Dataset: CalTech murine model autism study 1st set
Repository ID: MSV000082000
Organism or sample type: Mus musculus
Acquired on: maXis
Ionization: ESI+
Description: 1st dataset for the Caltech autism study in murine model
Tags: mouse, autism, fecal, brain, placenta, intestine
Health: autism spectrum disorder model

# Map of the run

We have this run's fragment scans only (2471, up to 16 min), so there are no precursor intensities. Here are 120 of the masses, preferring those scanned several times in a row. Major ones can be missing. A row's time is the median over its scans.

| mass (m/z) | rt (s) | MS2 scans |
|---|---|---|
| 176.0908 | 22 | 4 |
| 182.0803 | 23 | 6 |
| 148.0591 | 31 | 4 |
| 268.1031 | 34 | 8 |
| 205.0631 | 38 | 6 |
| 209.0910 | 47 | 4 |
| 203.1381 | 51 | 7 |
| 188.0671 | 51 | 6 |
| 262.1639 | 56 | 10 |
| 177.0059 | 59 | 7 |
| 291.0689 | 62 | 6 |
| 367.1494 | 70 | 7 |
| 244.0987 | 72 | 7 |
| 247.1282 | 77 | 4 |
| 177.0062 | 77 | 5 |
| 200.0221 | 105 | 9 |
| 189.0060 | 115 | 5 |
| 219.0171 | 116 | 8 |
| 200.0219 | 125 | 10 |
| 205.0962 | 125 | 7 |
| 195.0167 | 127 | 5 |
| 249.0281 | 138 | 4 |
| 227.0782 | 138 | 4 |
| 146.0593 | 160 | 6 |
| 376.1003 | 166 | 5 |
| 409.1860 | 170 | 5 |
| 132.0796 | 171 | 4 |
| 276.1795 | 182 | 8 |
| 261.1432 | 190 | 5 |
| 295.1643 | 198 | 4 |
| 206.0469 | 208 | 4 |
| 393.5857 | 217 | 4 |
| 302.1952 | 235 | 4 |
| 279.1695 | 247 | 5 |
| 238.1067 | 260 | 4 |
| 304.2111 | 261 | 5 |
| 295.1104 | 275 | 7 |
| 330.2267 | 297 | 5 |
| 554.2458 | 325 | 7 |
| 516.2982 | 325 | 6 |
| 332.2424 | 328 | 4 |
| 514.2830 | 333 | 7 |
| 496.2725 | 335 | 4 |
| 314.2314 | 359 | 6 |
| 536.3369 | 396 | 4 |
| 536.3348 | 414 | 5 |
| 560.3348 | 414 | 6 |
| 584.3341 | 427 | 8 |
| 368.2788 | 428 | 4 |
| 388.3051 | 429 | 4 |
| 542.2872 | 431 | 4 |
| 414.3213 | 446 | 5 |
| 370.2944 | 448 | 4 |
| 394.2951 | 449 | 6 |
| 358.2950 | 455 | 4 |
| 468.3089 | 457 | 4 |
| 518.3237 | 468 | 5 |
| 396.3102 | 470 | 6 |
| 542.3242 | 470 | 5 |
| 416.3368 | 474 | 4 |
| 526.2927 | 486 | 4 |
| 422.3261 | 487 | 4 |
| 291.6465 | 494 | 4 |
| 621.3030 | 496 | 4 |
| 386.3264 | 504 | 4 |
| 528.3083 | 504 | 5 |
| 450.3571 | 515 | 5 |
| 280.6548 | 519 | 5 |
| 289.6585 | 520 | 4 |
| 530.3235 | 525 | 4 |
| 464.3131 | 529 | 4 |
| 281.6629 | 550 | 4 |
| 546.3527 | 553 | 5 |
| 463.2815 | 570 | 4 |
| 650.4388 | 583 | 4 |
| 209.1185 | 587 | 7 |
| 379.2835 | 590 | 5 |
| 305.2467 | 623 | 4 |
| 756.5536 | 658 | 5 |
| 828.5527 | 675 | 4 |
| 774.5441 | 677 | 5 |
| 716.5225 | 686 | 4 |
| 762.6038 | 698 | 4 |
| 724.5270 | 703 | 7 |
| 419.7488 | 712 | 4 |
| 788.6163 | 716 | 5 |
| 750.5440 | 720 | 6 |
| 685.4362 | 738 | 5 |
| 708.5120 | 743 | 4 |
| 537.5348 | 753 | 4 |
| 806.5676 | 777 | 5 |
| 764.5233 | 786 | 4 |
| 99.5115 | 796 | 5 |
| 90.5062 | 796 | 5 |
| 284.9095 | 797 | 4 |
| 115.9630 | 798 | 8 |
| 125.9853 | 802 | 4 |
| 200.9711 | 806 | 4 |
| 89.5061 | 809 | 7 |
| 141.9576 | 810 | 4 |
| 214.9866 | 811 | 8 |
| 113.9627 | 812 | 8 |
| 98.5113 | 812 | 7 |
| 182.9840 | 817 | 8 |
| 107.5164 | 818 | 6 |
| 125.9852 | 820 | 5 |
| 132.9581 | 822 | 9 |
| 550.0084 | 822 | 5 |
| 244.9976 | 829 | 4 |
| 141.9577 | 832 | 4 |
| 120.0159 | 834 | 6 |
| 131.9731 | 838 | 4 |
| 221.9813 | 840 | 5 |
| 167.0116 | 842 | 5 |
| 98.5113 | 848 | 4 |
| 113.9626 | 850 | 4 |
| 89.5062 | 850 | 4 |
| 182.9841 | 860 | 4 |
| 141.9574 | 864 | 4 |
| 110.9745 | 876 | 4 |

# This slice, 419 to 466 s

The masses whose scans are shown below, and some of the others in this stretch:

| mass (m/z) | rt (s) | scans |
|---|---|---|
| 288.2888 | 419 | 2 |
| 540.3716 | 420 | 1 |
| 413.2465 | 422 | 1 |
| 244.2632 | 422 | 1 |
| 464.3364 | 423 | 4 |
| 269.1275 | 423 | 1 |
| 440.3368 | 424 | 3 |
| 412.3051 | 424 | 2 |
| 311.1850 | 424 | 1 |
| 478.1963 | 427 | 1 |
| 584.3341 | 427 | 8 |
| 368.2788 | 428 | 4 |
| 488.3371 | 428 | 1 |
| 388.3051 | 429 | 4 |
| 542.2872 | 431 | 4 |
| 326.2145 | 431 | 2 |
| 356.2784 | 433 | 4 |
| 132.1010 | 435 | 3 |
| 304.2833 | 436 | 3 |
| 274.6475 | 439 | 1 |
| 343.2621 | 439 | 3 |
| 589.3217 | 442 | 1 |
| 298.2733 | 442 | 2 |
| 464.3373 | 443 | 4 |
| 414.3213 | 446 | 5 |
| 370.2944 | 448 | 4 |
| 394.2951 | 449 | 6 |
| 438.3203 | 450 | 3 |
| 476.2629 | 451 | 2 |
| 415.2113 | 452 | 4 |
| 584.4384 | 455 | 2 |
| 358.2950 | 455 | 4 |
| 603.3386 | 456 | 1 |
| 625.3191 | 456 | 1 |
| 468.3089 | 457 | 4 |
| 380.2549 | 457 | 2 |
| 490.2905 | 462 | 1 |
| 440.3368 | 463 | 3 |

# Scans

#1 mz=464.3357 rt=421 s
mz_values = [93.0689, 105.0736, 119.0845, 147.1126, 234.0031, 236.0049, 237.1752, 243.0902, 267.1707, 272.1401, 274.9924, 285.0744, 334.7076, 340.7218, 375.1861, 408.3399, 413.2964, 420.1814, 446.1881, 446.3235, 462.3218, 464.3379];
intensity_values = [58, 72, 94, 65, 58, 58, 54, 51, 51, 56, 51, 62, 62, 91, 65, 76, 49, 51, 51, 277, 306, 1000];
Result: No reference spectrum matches. No formula scored well. Losses from the precursor: H2O to 446.3235. Low-mass fragments fit 119.0845 C9H11+, 93.0689 C7H9+.

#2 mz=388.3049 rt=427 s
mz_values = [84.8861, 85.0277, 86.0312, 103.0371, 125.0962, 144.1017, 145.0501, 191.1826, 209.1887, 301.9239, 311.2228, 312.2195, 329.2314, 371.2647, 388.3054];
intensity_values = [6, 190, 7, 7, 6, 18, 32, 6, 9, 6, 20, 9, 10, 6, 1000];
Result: Lipid: CAR 14:0;O (C21H41NO5, [M+H]+).
Assigned peaks:
- 388.3054 C21H42NO5+ precursor
- 329.2314 C18H33O5+
- 209.1887 C14H25O+
- 144.1017 C7H14NO2+
- 85.0277 C4H5O2+

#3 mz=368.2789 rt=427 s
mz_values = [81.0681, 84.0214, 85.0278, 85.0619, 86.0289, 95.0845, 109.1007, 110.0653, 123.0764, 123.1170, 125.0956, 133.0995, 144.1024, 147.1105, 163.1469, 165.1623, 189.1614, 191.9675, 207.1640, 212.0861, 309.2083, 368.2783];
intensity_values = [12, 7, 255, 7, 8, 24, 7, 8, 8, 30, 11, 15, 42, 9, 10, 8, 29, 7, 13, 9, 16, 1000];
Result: Composition C21H38NO4+; not identified further.
Assigned peaks:
- 368.2783 C21H38NO4+ precursor
- 189.1614 C14H21+
- 163.1469 C12H19+
- 133.0995 C10H13+
- 125.0956 C8H13O+
- 123.1170 C9H15+
- 95.0845 C7H11+
- 85.0278 C4H5O2+
- 81.0681 C6H9+

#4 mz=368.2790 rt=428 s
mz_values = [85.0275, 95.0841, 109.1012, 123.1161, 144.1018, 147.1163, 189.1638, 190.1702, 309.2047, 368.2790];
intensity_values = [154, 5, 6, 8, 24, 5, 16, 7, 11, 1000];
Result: Fragments are those of a acylcarnitine. Mass fits CAR 14:2, C21H37NO4, as [M+H]+.
Assigned peaks:
- 368.2790 C21H38NO4+ precursor
- 309.2047 C18H29O4+
- 189.1638 C14H21+
- 144.1018 C7H14NO2+
- 123.1161 C9H15+
- 109.1012 C8H13+
- 85.0275 C4H5O2+

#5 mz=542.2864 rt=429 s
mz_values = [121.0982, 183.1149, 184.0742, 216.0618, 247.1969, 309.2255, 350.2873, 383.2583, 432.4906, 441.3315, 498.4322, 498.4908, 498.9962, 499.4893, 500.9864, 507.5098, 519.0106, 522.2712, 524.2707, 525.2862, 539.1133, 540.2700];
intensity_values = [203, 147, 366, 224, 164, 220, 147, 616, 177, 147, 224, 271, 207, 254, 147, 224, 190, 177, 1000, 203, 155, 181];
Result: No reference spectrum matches. No formula scored well. Losses from the precursor: H2O to 524.2707.

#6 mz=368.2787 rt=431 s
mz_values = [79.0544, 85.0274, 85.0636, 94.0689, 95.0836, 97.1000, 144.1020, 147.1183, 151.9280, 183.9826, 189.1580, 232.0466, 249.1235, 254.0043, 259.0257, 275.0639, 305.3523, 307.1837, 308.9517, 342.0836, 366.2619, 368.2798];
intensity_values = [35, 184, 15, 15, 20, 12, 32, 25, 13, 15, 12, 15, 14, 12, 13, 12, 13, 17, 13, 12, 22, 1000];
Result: Fragments are those of a acylcarnitine. Mass fits CAR 14:2, C21H37NO4, as [M+H]+.
Assigned peaks:
- 368.2798 C21H38NO4+ precursor
- 144.1020 C7H14NO2+
- 97.1000 C7H13+
- 85.0636 C5H9O+
- 85.0274 C4H5O2+
- 79.0544 C6H7+

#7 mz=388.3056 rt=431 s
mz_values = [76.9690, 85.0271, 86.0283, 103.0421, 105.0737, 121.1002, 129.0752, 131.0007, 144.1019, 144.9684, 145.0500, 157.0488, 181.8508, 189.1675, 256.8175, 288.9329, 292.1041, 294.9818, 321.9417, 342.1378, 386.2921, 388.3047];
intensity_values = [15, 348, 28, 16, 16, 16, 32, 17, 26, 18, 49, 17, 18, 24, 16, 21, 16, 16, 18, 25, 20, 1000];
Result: Level 3: CAR 14:0;O | C21H41NO5 | [M+H]+.
Assigned peaks:
- 388.3047 C21H42NO5+ precursor
- 157.0488 C7H9O4+
- 144.1019 C7H14NO2+
- 121.1002 C9H13+
- 85.0271 C4H5O2+

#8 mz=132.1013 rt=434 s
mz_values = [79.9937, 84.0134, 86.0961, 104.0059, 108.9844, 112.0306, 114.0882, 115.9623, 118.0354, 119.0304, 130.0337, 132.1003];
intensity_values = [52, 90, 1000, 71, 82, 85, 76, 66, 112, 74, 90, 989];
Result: Likely formula C6H13NO2 ([M+H]+, ion C6H14NO2+).
Assigned peaks:
- 132.1003 C6H14NO2+ precursor
- 86.0961 C5H12N+
Structure candidates for C6H13NO2 [M+H]+, most likely first:
- 0.18 Leucine, CC(C)CC(N)C(=O)O
- 0.04 Isoleucine, CCC(C)C(N)C(=O)O
- 0.78 not listed

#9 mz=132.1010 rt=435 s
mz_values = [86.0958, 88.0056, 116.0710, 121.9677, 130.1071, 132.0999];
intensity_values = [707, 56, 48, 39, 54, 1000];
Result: Likely formula C6H13NO2 ([M+H]+, ion C6H14NO2+). Class: Carboxylic acids and derivatives.
Assigned peaks:
- 132.0999 C6H14NO2+ precursor
- 116.0710 C5H10NO2+
- 86.0958 C5H12N+

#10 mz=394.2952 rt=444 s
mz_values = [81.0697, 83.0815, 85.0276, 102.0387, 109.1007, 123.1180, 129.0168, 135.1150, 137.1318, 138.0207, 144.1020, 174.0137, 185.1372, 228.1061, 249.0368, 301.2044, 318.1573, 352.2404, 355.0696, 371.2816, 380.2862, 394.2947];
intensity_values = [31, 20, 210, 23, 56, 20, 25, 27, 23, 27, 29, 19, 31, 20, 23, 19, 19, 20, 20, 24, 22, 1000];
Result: acylcarnitine; CAR 16:3; C23H39NO4; [M+H]+.
Assigned peaks:
- 394.2947 C23H40NO4+ precursor
- 144.1020 C7H14NO2+
- 137.1318 C10H17+
- 135.1150 C10H15+
- 129.0168 C5H5O4+
- 109.1007 C8H13+
- 85.0276 C4H5O2+
- 81.0697 C6H9+

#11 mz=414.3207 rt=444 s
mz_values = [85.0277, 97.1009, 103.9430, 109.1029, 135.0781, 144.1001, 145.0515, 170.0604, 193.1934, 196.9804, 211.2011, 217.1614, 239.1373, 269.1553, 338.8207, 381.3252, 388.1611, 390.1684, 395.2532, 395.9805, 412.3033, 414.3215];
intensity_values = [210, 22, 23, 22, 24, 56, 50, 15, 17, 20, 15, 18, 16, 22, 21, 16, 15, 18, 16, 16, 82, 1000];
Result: Level 3: CAR 16:1;O | C23H43NO5 | [M+H]+. The places of the oxygens and of any double bond are not determined.
Assigned peaks:
- 414.3215 C23H44NO5+ precursor
- 193.1934 C14H25+
- 145.0515 C9H7NO+•
- 144.1001 C7H14NO2+
- 97.1009 C7H13+
- 85.0277 C4H5O2+

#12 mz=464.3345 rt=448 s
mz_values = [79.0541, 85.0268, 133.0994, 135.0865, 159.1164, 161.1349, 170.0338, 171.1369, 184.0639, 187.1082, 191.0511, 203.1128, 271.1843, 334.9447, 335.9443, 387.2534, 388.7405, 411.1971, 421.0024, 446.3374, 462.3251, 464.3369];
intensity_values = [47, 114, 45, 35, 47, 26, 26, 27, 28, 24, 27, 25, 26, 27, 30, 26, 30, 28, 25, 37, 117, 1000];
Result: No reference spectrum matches. No formula scored well. Low-mass fragments fit 159.1164 C12H15+, 79.0541 C6H7+.

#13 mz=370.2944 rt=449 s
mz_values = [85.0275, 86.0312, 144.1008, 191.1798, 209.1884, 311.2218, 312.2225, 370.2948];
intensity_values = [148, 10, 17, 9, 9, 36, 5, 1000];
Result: Lipid: CAR 14:1 (C21H39NO4, [M+H]+). The chain is known only by its carbons and double bonds.
Assigned peaks:
- 370.2948 C21H40NO4+ precursor
- 209.1884 C14H25O+
- 144.1008 C7H14NO2+
- 85.0275 C4H5O2+

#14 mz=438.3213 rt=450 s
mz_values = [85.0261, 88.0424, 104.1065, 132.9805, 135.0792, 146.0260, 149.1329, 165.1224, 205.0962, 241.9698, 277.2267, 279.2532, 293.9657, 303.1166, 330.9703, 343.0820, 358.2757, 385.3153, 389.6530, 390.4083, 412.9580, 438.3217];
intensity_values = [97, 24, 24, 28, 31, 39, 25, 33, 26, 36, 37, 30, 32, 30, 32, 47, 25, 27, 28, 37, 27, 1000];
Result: Tentative composition C25H44NO5+.

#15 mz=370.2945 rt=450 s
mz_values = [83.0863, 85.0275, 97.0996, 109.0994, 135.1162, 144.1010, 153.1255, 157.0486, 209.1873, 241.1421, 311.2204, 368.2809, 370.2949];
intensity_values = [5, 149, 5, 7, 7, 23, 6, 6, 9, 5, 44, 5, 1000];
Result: CAR 14:1, C21H39NO4, [M+H]+; acylcarnitine by its class-specific fragments. Double-bond position and branching are not determined.
Assigned peaks:
- 370.2949 C21H40NO4+ precursor
- 311.2204 C18H31O4+
- 209.1873 C14H25O+
- 144.1010 C7H14NO2+
- 135.1162 C10H15+
- 109.0994 C8H13+
- 85.0275 C4H5O2+

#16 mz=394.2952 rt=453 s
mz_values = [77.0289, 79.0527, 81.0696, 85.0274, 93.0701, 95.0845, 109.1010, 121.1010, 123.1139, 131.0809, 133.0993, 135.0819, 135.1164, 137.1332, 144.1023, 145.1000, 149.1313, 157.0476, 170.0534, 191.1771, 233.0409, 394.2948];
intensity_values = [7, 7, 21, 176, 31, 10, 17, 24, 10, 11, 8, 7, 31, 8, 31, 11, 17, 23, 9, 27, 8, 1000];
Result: CAR 16:3, C23H39NO4, [M+H]+; acylcarnitine by its class-specific fragments.
Assigned peaks:
- 394.2948 C23H40NO4+ precursor
- 191.1771 C14H23+
- 157.0476 C7H9O4+
- 149.1313 C11H17+
- 145.1000 C11H13+
- 135.1164 C10H15+
- 133.0993 C10H13+
- 121.1010 C9H13+
- 109.1010 C8H13+
- 95.0845 C7H11+
- 93.0701 C7H9+
- 85.0274 C4H5O2+
- 81.0696 C6H9+

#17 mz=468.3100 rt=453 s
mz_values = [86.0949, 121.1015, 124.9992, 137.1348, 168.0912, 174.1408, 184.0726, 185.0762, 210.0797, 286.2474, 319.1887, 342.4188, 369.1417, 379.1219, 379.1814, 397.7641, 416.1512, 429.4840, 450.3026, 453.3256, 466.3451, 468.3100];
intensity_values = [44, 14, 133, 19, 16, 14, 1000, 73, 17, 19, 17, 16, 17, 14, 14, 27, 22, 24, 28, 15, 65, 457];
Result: Composition C22H47NO7P+; not identified further. Class: Glycerophospholipids.
Assigned peaks:
- 468.3100 C22H47NO7P+ precursor
- 184.0726 C5H15NO4P+
- 124.9992 C2H6O4P+
- 86.0949 C5H12N+

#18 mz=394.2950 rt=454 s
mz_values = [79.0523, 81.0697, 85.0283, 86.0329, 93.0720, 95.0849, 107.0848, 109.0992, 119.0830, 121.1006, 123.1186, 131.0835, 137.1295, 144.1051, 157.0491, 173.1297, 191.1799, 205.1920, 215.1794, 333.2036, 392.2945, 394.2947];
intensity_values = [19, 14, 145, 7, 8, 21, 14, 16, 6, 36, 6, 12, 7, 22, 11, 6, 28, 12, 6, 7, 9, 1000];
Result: Composition C23H40NO4+; not identified further.
Assigned peaks:
- 394.2947 C23H40NO4+ precursor
- 215.1794 C16H23+
- 157.0491 C7H9O4+
- 131.0835 C10H11+
- 121.1006 C9H13+
- 109.0992 C8H13+
- 107.0848 C8H11+
- 95.0849 C7H11+
- 85.0283 C4H5O2+
- 81.0697 C6H9+

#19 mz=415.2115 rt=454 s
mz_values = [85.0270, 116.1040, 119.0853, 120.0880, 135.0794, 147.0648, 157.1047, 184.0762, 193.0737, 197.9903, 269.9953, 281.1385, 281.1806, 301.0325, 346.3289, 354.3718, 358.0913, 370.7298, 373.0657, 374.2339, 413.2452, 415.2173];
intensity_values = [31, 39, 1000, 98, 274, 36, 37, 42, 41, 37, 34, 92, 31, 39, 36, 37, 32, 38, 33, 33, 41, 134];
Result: Likely formula C24H30O6 ([M+H]+, ion C24H31O6+).
Assigned peaks:
- 135.0794 C9H11O+
- 119.0853 C9H11+

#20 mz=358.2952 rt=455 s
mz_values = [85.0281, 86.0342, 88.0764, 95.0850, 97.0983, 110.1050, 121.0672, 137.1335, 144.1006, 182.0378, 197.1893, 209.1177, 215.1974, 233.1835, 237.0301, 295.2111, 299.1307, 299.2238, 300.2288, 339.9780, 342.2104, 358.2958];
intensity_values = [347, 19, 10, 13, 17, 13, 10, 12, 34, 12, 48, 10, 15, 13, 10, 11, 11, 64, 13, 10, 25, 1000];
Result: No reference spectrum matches. Formula candidates: C20H40NO4+, score 0.65. Assuming C20H40NO4+: peaks explained: 215.1974 C13H27O2+, 197.1893 C13H25O+, 144.1006 C7H14NO2+, 85.0281 C4H5O2+.

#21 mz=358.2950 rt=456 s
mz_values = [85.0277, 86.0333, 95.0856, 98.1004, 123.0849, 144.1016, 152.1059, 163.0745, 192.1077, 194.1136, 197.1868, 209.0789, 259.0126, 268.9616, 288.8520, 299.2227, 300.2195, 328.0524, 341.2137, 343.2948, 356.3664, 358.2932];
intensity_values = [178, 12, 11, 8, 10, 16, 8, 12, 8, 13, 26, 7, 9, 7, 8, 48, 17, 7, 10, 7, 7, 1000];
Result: acylcarnitine; CAR 13:0; C20H39NO4; [M+H]+. Branching and the place of the chain on the backbone are not determined.
Assigned peaks:
- 358.2932 C20H40NO4+ precursor
- 163.0745 C10H11O2+
- 152.1059 C9H14NO+
- 144.1016 C7H14NO2+
- 95.0856 C7H11+
- 85.0277 C4H5O2+

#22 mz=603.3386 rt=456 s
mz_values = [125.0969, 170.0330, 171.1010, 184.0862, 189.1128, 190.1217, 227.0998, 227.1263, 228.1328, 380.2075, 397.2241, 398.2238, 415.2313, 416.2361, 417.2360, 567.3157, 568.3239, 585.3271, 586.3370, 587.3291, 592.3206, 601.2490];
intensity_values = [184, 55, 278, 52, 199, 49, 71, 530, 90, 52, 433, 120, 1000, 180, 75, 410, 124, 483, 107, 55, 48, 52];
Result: Tentative composition C30H51O12+.
Assigned peaks:
- 585.3271 C30H49O11+
- 568.3239 C30H48O10+•
- 567.3157 C30H47O10+
- 415.2313 C21H35O8+
- 227.1263 C12H19O4+
- 171.1010 C9H15O3+

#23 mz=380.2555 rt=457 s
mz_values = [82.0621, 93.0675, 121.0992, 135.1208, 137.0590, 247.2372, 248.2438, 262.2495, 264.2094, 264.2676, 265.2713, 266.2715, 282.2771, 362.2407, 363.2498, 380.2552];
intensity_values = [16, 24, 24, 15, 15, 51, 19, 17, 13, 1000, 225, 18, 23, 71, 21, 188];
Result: Composition C18H39NO5P+; not identified further.

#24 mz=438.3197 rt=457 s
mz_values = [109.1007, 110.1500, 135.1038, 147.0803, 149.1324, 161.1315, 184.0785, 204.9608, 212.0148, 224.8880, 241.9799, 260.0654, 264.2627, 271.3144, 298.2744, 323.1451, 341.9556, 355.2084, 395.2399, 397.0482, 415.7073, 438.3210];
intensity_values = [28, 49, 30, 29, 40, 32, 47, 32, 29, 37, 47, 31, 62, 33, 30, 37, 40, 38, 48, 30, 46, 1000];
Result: Tentative composition C25H44NO5+. This scan alone may not settle the call.

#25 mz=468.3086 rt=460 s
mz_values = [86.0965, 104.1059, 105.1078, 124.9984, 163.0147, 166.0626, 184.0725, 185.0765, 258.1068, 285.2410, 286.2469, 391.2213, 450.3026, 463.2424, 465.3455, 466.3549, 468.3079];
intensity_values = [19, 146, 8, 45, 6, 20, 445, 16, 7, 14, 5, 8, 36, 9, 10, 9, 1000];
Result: LPC 14:0, C22H46NO7P, [M+H]+; lysophosphatidylcholine by its class-specific fragments. The spectrum gives chain length, not branching or attachment site.
Assigned peaks:
- 468.3079 C22H47NO7P+ precursor
- 184.0725 C5H15NO4P+
- 166.0626 C5H13NO3P+
- 124.9984 C2H6O4P+
- 104.1059 C5H14NO+
- 86.0965 C5H12N+

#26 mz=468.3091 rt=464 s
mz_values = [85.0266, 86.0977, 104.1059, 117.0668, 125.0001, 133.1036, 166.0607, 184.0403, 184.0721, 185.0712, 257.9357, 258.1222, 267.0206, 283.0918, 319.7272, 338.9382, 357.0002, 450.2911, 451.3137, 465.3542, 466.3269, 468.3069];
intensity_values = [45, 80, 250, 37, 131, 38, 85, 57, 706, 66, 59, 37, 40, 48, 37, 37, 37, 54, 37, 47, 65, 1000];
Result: [M+H]+ of LPC 14:0, C22H46NO7P (rule-based lipid annotation). The spectrum gives chain length, not branching or attachment site.
Assigned peaks:
- 468.3069 C22H47NO7P+ precursor
- 283.0918 C10H20O7P+
- 184.0721 C5H15NO4P+
- 166.0607 C5H13NO3P+
- 125.0001 C2H6O4P+
- 104.1059 C5H14NO+

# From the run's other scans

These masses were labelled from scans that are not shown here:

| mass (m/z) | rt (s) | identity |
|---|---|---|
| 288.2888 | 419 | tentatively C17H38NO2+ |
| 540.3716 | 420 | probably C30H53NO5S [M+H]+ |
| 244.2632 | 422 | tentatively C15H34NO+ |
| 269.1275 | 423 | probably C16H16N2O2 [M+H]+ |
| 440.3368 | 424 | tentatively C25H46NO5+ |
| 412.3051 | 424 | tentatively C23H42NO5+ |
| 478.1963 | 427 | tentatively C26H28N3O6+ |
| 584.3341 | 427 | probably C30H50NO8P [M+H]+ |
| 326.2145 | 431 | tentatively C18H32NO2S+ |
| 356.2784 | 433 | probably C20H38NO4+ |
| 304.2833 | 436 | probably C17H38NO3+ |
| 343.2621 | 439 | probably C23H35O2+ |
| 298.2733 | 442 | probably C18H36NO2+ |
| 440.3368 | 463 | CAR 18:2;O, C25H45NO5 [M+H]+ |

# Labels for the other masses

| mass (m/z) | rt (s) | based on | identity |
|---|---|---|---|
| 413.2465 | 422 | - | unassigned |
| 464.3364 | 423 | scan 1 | unassigned |
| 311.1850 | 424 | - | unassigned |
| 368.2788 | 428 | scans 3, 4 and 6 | CAR 14:2, C21H37NO4 [M+H]+ |
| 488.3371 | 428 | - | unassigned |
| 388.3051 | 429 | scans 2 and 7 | CAR 14:0;O, C21H41NO5 [M+H]+ |
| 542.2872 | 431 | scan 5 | unassigned |
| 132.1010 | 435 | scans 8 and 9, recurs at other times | probably C6H13NO2 [M+H]+ (perhaps background, or a peak's tail) |
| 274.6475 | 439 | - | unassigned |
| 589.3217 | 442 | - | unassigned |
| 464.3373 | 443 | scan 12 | unassigned |
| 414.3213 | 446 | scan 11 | CAR 16:1;O, C23H43NO5 [M+H]+ |
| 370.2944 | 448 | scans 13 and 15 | CAR 14:1, C21H39NO4 [M+H]+ |
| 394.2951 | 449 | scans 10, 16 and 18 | CAR 16:3, C23H39NO4 [M+H]+ |
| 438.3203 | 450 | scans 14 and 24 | tentatively C25H44NO5+ |
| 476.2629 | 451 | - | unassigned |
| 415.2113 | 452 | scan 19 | probably C24H30O6 [M+H]+ |
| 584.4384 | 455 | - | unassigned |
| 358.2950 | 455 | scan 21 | CAR 13:0, C20H39NO4 [M+H]+ |
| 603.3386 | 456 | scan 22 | tentatively C30H51O12+ |
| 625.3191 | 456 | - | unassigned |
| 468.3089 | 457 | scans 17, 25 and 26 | LPC 14:0, C22H46NO7P [M+H]+ |
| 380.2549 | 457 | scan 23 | probably C18H39NO5P+ |
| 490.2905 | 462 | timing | probably [M+Na]+ of the molecule that gives 468.3089 (LPC 14:0) |

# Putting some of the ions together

- At 457 s, 2 masses probably come from one molecule, LPC 14:0 (C22H46NO7P): 468.3089 [M+H]+ and 490.2905 [M+Na]+.